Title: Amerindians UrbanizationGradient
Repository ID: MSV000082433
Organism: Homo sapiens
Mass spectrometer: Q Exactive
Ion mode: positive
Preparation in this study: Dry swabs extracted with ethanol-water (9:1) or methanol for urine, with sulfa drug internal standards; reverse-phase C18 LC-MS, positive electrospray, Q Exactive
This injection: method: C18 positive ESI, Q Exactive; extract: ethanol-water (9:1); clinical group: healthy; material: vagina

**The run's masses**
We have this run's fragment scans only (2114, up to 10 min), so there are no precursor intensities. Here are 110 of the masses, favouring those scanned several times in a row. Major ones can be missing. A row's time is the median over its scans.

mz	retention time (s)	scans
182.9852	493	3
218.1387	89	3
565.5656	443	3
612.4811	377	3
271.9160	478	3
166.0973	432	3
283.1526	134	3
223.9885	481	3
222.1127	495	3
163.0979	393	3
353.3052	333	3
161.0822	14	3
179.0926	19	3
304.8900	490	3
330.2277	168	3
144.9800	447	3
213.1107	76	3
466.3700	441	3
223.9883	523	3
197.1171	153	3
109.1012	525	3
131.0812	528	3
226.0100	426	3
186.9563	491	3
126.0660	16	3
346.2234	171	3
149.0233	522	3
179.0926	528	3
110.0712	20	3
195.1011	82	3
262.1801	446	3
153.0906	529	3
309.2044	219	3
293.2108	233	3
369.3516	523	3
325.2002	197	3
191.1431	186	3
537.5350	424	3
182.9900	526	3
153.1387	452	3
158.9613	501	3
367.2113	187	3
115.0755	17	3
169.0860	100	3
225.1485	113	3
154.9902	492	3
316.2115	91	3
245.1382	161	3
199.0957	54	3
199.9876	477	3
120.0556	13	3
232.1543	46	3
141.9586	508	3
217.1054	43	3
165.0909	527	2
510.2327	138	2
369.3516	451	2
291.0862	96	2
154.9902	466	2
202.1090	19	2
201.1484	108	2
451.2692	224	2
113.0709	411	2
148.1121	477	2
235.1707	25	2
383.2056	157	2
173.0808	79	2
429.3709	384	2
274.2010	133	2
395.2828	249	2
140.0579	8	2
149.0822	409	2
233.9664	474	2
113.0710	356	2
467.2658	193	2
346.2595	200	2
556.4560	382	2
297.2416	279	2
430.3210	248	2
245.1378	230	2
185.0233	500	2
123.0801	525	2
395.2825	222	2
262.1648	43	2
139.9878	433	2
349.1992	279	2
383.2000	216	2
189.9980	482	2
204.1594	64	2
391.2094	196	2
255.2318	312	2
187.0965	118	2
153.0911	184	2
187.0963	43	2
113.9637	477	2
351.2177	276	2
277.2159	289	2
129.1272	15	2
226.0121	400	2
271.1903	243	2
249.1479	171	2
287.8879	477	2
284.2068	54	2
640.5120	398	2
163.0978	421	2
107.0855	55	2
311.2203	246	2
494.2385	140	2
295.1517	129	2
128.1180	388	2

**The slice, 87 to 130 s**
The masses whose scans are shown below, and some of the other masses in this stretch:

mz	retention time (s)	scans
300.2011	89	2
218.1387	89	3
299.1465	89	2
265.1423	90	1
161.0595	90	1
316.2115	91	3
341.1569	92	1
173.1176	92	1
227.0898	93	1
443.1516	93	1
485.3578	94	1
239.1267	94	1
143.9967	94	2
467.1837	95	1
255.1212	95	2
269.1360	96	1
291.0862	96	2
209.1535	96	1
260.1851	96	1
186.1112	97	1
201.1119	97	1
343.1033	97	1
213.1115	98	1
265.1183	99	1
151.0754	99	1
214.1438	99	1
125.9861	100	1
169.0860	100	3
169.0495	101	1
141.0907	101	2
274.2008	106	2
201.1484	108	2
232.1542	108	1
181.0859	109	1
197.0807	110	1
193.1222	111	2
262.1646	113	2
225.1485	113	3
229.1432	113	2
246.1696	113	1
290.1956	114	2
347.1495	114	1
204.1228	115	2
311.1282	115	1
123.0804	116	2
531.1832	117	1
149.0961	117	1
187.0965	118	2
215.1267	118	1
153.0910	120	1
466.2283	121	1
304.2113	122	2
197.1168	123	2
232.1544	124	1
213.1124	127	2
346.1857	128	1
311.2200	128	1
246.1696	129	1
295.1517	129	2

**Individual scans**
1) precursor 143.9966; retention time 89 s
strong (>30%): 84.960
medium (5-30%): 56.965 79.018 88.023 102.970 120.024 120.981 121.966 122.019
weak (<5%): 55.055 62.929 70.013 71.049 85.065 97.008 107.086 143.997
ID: Reads as inorganic or metal-containing ion. A better scan would help confirm this. Estimated probability 0.78.

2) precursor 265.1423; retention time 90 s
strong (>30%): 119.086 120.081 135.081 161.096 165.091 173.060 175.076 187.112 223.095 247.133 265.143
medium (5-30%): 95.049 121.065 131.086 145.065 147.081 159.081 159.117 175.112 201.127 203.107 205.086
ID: Losses from the precursor: H2O to 247.133, C3H6 to 223.095, CH2O2 + H2O to 201.127, C6H10O4 to 119.086. Low-mass fragments fit 159.117 C12H15+, 131.086 C10H11+, 120.081 C8H10N+, 119.086 C9H11+, 95.049 C6H7O+. No confident formula. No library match.

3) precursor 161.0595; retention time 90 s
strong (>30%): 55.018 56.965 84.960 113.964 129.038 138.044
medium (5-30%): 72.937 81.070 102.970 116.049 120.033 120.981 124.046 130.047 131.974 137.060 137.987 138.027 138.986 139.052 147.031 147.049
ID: Best ion formula, uncertain: C10H9O2+. This ion alone may not settle the call. Much of the strong signal is not assigned to this ion.

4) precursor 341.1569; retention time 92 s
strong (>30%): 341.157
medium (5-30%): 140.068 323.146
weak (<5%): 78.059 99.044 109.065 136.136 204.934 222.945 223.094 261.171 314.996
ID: Best ion formula, uncertain: C15H26NaO7+. Estimated probability 0.51.
Peak formulas, by exact mass: 341.157 C15H26NaO7+ precursor; 323.146 C15H24NaO6+ (loss of H2O); 261.171 C13H25O5+ (loss of C2HNaO2); 223.094 C10H16NaO4+ (loss of C5H10O3); 109.065 C7H9O+; 99.044 C5H7O2+

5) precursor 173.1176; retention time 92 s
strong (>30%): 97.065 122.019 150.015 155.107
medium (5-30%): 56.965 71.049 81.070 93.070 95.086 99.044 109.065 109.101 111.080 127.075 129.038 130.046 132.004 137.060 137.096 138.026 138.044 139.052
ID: C9H17O3+; most likely C9H16O3 as [M+H]+. No structure assigned. Much of the strong signal is not assigned to this ion.

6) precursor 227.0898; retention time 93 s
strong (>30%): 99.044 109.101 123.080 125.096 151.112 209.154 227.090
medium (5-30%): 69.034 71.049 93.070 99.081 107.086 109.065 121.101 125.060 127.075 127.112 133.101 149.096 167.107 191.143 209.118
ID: C9H16NaO5+; most likely C9H16O5 as [M+Na]+. No structure assigned. This ion alone may not settle the call. Estimated probability 0.89.
Peak formulas, by exact mass: 227.090 C9H16NaO5+ precursor; 127.075 C7H11O2+ (loss of C2H5NaO3); 125.060 C7H9O2+; 109.101 C8H13+ (loss of CH3NaO5); 109.065 C7H9O+; 107.086 C8H11+; 99.081 C6H11O+ (loss of C3H5NaO4); 99.044 C5H7O2+ (loss of C4H9NaO3); 93.070 C7H9+; 71.049 C4H7O+ (loss of C5H9NaO4); 69.034 C4H5O+ (loss of C5H11NaO4)

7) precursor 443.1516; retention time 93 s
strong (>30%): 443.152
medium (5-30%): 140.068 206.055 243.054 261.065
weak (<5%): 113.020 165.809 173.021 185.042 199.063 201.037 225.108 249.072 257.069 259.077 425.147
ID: Best ion formula, uncertain: C18H28NaO11+.

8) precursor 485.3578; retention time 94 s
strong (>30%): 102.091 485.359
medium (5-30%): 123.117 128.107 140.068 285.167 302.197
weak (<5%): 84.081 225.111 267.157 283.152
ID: Likely CC1(C)CC(OC(=O)CCC(=O)OC2CC(C)(C)N(CCO)C(C)(C)C2)CC(C)(C)N1CCO (C26H48N2O6, [M+H]+). Estimated probability 0.71. Class: Piperidines.
Chance of each structure for C26H48N2O6 [M+H]+: 71% CC1(C)CC(OC(=O)CCC(=O)OC2CC(C)(C)N(CCO)C(C)(C)C2)CC(C)(C)N1CCO; 4% CCON1C(C)(C)CC(OC(=O)CCC(=O)OC2CC(C)(C)N(OCC)C(C)(C)C2)CC1(C)C; 25% other
Peak formulas, by exact mass: 485.359 C26H49N2O6+ precursor; 302.197 C15H28NO5+ (piece *OC(=O)CCC(=O)OC1CC(C)(C)N(CCO)C(C)(C)C1); 128.107 C7H14NO+; 123.117 C9H15+; 102.091 C5H12NO+

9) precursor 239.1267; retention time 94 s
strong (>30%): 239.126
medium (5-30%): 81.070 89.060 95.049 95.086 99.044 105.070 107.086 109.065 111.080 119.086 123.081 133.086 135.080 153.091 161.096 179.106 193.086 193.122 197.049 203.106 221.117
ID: Losses from the precursor: H2O to 221.117, 2 H2O to 203.106, C2H4O2 to 179.106, C5H8O4 to 107.086. Candidate ion formulas, none certain: C13H19O4+ 0.89. If right, neutral C13H18O4, [M+H]+. Assuming C13H19O4+: fragments: 221.117 C13H17O3+, 203.106 C13H15O2+, 193.122 C12H17O2+, 193.086 C11H13O3+, 179.106 C11H15O2+, 161.096 C11H13O+, 153.091 C9H13O2+, 119.086 C9H11+, 111.080 C7H11O+, 109.065 C7H9O+, 107.086 C8H11+, 105.070 C8H9+, 99.044 C5H7O2+, 95.086 C7H11+, 95.049 C6H7O+, 89.060 C4H9O2+, 81.070 C6H9+. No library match. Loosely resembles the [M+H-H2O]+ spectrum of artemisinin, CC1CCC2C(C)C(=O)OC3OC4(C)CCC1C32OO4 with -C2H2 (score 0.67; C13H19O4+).

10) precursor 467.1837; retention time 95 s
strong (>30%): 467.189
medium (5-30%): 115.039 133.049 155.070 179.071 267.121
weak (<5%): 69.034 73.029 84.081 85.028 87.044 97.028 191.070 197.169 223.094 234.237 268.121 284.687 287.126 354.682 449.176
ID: Low-mass fragments fit 115.039 C5H7O3+, 87.044 C4H7O2+, 85.028 C4H5O2+, 84.081 C5H10N+, 73.029 C3H5O2+, 69.034 C4H5O+. Candidate ion formulas, none certain: C22H31N2O7S+ 0.27. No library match.

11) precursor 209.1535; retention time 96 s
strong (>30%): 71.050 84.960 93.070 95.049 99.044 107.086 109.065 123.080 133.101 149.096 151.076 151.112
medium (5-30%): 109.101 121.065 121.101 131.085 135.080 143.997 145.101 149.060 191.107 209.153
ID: C13H21O2+; most likely C13H20O2 as [M+H]+. No structure assigned. Estimated probability 0.81.
Peak formulas, by exact mass: 209.153 C13H21O2+ precursor; 151.112 C10H15O+ (loss of C3H6O); 151.076 C9H11O2+ (loss of C4H10); 149.096 C10H13O+ (loss of C3H8O); 145.101 C11H13+; 131.085 C10H11+; 121.065 C8H9O+ (loss of C5H12O); 109.101 C8H13+ (loss of C5H8O2); 109.065 C7H9O+ (loss of C6H12O); 107.086 C8H11+ (loss of C5H10O2); 99.044 C5H7O2+ (loss of C8H14); 95.049 C6H7O+ (loss of C7H14O); 93.070 C7H9+ (loss of C6H12O2); 71.050 C4H7O+ (loss of C9H14O)

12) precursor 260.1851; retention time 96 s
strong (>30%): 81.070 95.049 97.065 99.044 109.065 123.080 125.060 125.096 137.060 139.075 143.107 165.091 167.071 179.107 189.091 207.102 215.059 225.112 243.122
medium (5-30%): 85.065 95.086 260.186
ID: C13H26NO4+; most likely C13H22O4 as [M+NH4]+. No structure assigned. A better scan would help confirm this. Estimated probability 0.76.
Peak formulas, by exact mass: 260.186 C13H26NO4+ precursor; 179.107 C11H15O2+; 165.091 C10H13O2+; 143.107 C8H15O2+ (loss of C5H11NO2); 139.075 C8H11O2+; 137.060 C8H9O2+; 125.060 C7H9O2+; 109.065 C7H9O+; 99.044 C5H7O2+ (loss of C8H19NO2); 97.065 C6H9O+ (loss of C7H17NO3); 95.086 C7H11+ (loss of C6H15NO4); 95.049 C6H7O+; 85.065 C5H9O+ (loss of C8H17NO3); 81.070 C6H9+ (loss of C7H17NO4)

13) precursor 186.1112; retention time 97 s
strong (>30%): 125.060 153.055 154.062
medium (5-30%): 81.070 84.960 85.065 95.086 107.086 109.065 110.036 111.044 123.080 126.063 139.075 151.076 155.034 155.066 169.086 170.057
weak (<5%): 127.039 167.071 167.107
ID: C9H16NO3+; most likely C9H12O3 as [M+NH4]+. No structure assigned. Estimated probability 0.75.
Chance of each structure for C9H12O3 [M+NH4]+: 6% 1,2,3-trimethoxybenzene, COc1cccc(OC)c1OC; 4% 1,2,4-Trimethoxybenzene, COc1ccc(OC)c(OC)c1; 90% other
Peak formulas, by exact mass: 169.086 C9H13O3+ (loss of NH3); 154.062 C8H10O3+•; 151.076 C9H11O2+ (loss of H2O + NH3); 139.075 C8H11O2+ (loss of CH5NO); 127.039 C6H7O3+ (loss of C3H9N); 125.060 C7H9O2+ (loss of C2H7NO); 111.044 C6H7O2+ (loss of C3H9NO); 109.065 C7H9O+ (loss of C2H7NO2); 107.086 C8H11+ (loss of CH5NO3); 95.086 C7H11+ (loss of C2H5NO3); 85.065 C5H9O+ (loss of C4H7NO2); 81.070 C6H9+ (loss of C3H7NO3)

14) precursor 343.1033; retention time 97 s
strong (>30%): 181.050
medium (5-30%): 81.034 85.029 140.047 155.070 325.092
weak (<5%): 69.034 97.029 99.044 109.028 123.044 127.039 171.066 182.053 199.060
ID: Tentatively COc1cc(C(=O)OCC2OC(O)C(O)C(O)C2O)cc(OC)c1O or a related isomer (C15H20O10, [M+H-H2O]+). Estimated probability 0.59. Class: Tannins.
Peak formulas, by exact mass: 325.092 C15H17O8+ (loss of H2O); 181.050 C9H9O4+ (loss of C6H10O5); 155.070 C8H11O3+ (loss of C7H8O6); 109.028 C6H5O2+; 85.029 C4H5O2+; 81.034 C5H5O+; 69.034 C4H5O+

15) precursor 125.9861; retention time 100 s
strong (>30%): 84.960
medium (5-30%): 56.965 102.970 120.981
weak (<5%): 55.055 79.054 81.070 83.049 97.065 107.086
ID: Probably not a sample metabolite as such: calcium adduct ion, CaC3H4NO2+. Estimated probability 0.65.

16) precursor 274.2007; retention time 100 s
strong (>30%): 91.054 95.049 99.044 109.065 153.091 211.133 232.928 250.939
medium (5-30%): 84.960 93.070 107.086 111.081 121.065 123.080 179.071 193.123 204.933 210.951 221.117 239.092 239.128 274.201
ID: The ion is C14H28NO4+. A better scan would help confirm this. Estimated probability 0.95.
Peak formulas, by exact mass: 274.201 C14H28NO4+ precursor; 211.133 C12H19O3+; 193.123 C12H17O2+; 121.065 C8H9O+; 111.081 C7H11O+ (loss of C7H17NO3); 109.065 C7H9O+; 107.086 C8H11+; 99.044 C5H7O2+ (loss of C9H21NO2); 95.049 C6H7O+; 93.070 C7H9+; 91.054 C7H7+

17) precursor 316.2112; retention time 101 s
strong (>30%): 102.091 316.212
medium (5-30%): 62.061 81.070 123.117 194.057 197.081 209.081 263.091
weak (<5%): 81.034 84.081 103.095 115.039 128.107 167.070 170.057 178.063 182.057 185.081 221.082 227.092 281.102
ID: Tentatively COC(=O)CCC(=O)OCCN1C(C)(C)CC(O)CC1(C)C or a related isomer (C16H29NO5, [M+H]+). A better scan would help confirm this. Estimated probability 0.51.
Chance of each structure for C16H29NO5 [M+H]+: 36% COC(=O)CCC(=O)OCCN1C(C)(C)CC(O)CC1(C)C; 4% C=C(CC(=O)OC)OOCCN1C(C)(C)CC(O)CC1(C)C; 60% other
Peak formulas, by exact mass: 316.212 C16H30NO5+ precursor; 123.117 C9H15+ (loss of C7H15NO5); 115.039 C5H7O3+; 102.091 C5H12NO+; 81.070 C6H9+; 62.061 C2H8NO+

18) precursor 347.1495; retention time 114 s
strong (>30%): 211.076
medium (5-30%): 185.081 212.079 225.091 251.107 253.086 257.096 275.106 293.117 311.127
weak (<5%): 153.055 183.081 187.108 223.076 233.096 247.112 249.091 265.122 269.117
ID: Tentatively Oc1ccc2cc1-c1cc(ccc1O)CC(O)C(O)CC(O)C(O)C2 or a related isomer (C19H22O6, [M+H]+). Estimated probability 0.51.
Chance of each structure for C19H22O6 [M+H]+: 35% Oc1ccc2cc1-c1cc(ccc1O)CC(O)C(O)CC(O)C(O)C2; 11% Oc1ccc2cc1-c1cc(ccc1O)CC(O)C(O)C(O)CC(O)C2; 54% other
Peak formulas, by exact mass: 311.127 C19H19O4+ (loss of 2 H2O); 293.117 C19H17O3+ (loss of 3 H2O); 275.106 C19H15O2+; 269.117 C17H17O3+ (loss of C2H6O3); 257.096 C19H13O+; 253.086 C16H13O3+; 251.107 C17H15O2+; 225.091 C15H13O2+ (loss of C4H10O4); 211.076 C14H11O2+ (loss of C5H12O4); 185.081 C9H13O4+ (loss of C10H10O2)

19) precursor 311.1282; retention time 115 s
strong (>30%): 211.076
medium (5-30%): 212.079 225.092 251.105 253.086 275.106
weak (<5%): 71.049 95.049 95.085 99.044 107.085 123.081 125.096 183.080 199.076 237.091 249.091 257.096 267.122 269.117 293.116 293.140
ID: Comes out with scan 18, and the two masses fit one molecule, C19H22O6, as [M+H]+ there and [M+H-2H2O]+ here. That would make the ion C19H19O4+.
Peak formulas, by exact mass: 275.106 C19H15O2+ (loss of 2 H2O); 269.117 C17H17O3+ (loss of C2H2O); 257.096 C19H13O+ (loss of 3 H2O); 253.086 C16H13O3+ (loss of C3H6O); 225.092 C15H13O2+ (loss of C4H6O2); 211.076 C14H11O2+ (loss of C5H8O2); 183.080 C13H11O+ (loss of C6H8O3); 95.049 C6H7O+

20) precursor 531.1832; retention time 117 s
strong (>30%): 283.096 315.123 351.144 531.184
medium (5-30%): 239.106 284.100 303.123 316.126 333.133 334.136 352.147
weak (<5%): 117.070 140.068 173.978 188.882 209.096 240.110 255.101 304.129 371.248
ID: C25H32NaO11+; most likely C25H32O11 as [M+Na]+. No structure assigned. This ion alone may not settle the call. Estimated probability 0.90.
Peak formulas, by exact mass: 531.184 C25H32NaO11+ precursor; 351.144 C18H23O7+ (loss of C7H9NaO4); 333.133 C18H21O6+ (loss of C7H11NaO5); 315.123 C18H19O5+; 303.123 C17H19O5+; 255.101 C16H15O3+; 239.106 C16H15O2+; 209.096 C15H13O+; 117.070 C9H9+

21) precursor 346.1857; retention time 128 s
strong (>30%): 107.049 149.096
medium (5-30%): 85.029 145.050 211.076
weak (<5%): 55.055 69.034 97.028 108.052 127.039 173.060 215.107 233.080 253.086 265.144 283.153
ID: Tentatively Rhododendrin, CC(CCc1ccc(O)cc1)OC1OC(CO)C(O)C(O)C1O or a related isomer (C16H24O7, [M+NH4]+). Estimated probability 0.70. Class: Fatty Acyls.
Peak formulas, by exact mass: 173.060 C11H9O2+; 149.096 C10H13O+ (loss of C6H15NO6); 145.050 C6H9O4+; 127.039 C6H7O3+; 107.049 C7H7O+; 97.028 C5H5O2+; 85.029 C4H5O2+

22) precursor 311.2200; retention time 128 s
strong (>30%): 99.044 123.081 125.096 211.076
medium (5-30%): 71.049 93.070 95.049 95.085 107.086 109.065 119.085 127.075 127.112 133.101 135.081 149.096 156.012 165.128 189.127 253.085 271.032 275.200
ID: The ion is C18H31O4+. A better scan would help confirm this. Estimated probability 0.95.
Peak formulas, by exact mass: 275.200 C18H27O2+ (loss of 2 H2O); 165.128 C11H17O+ (loss of C7H14O3); 149.096 C10H13O+ (loss of C8H18O3); 127.112 C8H15O+ (loss of C10H16O3); 127.075 C7H11O2+ (loss of C11H20O2); 119.085 C9H11+ (loss of C9H20O4); 109.065 C7H9O+; 107.086 C8H11+; 99.044 C5H7O2+; 95.085 C7H11+; 95.049 C6H7O+; 93.070 C7H9+; 71.049 C4H7O+

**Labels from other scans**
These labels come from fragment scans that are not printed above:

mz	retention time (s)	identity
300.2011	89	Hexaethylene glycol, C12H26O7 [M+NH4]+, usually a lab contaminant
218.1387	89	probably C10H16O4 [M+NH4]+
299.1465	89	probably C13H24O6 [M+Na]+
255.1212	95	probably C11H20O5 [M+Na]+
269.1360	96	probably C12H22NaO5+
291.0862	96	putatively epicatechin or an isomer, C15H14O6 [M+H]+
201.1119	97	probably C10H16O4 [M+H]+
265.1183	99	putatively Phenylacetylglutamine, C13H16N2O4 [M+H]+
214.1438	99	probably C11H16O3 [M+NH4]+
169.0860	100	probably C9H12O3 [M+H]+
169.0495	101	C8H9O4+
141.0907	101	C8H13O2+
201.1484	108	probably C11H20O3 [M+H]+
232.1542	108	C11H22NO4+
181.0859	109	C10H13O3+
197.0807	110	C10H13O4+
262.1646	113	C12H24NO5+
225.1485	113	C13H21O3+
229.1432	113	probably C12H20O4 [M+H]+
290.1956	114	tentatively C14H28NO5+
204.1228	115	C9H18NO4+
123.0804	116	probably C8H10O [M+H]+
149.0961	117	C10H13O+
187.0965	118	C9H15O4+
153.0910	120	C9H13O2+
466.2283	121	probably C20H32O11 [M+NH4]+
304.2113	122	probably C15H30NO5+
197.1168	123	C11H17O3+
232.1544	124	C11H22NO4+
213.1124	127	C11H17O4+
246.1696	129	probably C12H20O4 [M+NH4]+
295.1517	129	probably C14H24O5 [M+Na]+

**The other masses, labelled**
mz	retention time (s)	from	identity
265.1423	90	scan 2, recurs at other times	unknown (perhaps background, or a peak's tail)
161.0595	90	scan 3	tentatively C10H9O2+ (the spectrum may be mixed)
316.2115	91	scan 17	tentatively COC(=O)CCC(=O)OCCN1C(C)(C)CC(O)CC1(C)C or an isomer, C16H29NO5 [M+H]+, usually a lab contaminant
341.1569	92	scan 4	tentatively C15H26NaO7+
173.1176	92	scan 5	probably C9H16O3 [M+H]+ (the spectrum may be mixed)
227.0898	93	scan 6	probably C9H16O5 [M+Na]+
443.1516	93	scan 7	tentatively C18H28NaO11+
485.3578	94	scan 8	likely CC1(C)CC(OC(=O)CCC(=O)OC2CC(C)(C)N(CCO)C(C)(C)C2)CC(C)(C)N1CCO, C26H48N2O6 [M+H]+, usually a lab contaminant
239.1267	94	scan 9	unknown
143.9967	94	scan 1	probably an inorganic or metal-containing ion
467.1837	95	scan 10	unknown
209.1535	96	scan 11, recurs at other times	probably C13H20O2 [M+H]+ (perhaps background, or a peak's tail)
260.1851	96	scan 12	probably C13H22O4 [M+NH4]+
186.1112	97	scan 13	probably C9H12O3 [M+NH4]+
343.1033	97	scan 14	tentatively COc1cc(C(=O)OCC2OC(O)C(O)C(O)C2O)cc(OC)c1O or an isomer, C15H20O10 [M+H-H2O]+
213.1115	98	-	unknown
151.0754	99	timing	probably [M+H-H2O]+ of the molecule that gives 169.0860 (C9H12O3)
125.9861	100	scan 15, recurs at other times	probably a calcium adduct ion (perhaps background, or a peak's tail)
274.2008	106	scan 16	probably C14H28NO4+
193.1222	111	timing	probably [M+H-2H2O]+ of the molecule that gives 229.1432 (C12H20O4)
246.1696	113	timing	probably [M+NH4]+ of the molecule that gives 229.1432 (C12H20O4)
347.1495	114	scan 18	tentatively Oc1ccc2cc1-c1cc(ccc1O)CC(O)C(O)CC(O)C(O)C2 or an isomer, C19H22O6 [M+H]+
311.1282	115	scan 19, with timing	probably [M+H-2H2O]+ of the molecule that gives 347.1495 (tentatively Oc1ccc2cc1-c1cc(ccc1O)CC(O)C(O)CC(O)C(O)C2 or an isomer)
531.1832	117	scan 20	probably C25H32O11 [M+Na]+
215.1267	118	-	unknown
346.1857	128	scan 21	tentatively Rhododendrin or an isomer, C16H24O7 [M+NH4]+
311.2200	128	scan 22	probably C18H31O4+

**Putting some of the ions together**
- At 100 s, 2 masses probably come from one molecule, C9H12O3: 169.0860 [M+H]+ and 151.0754 [M+H-H2O]+.
- At 113 s, 3 masses probably come from one molecule, C12H20O4: 229.1432 [M+H]+, 246.1696 [M+NH4]+ and 193.1222 [M+H-2H2O]+.
- At 114 s, 2 masses probably come from one molecule, tentatively Oc1ccc2cc1-c1cc(ccc1O)CC(O)C(O)CC(O)C(O)C2 or an isomer (C19H22O6): 347.1495 [M+H]+ and 311.1282 [M+H-2H2O]+.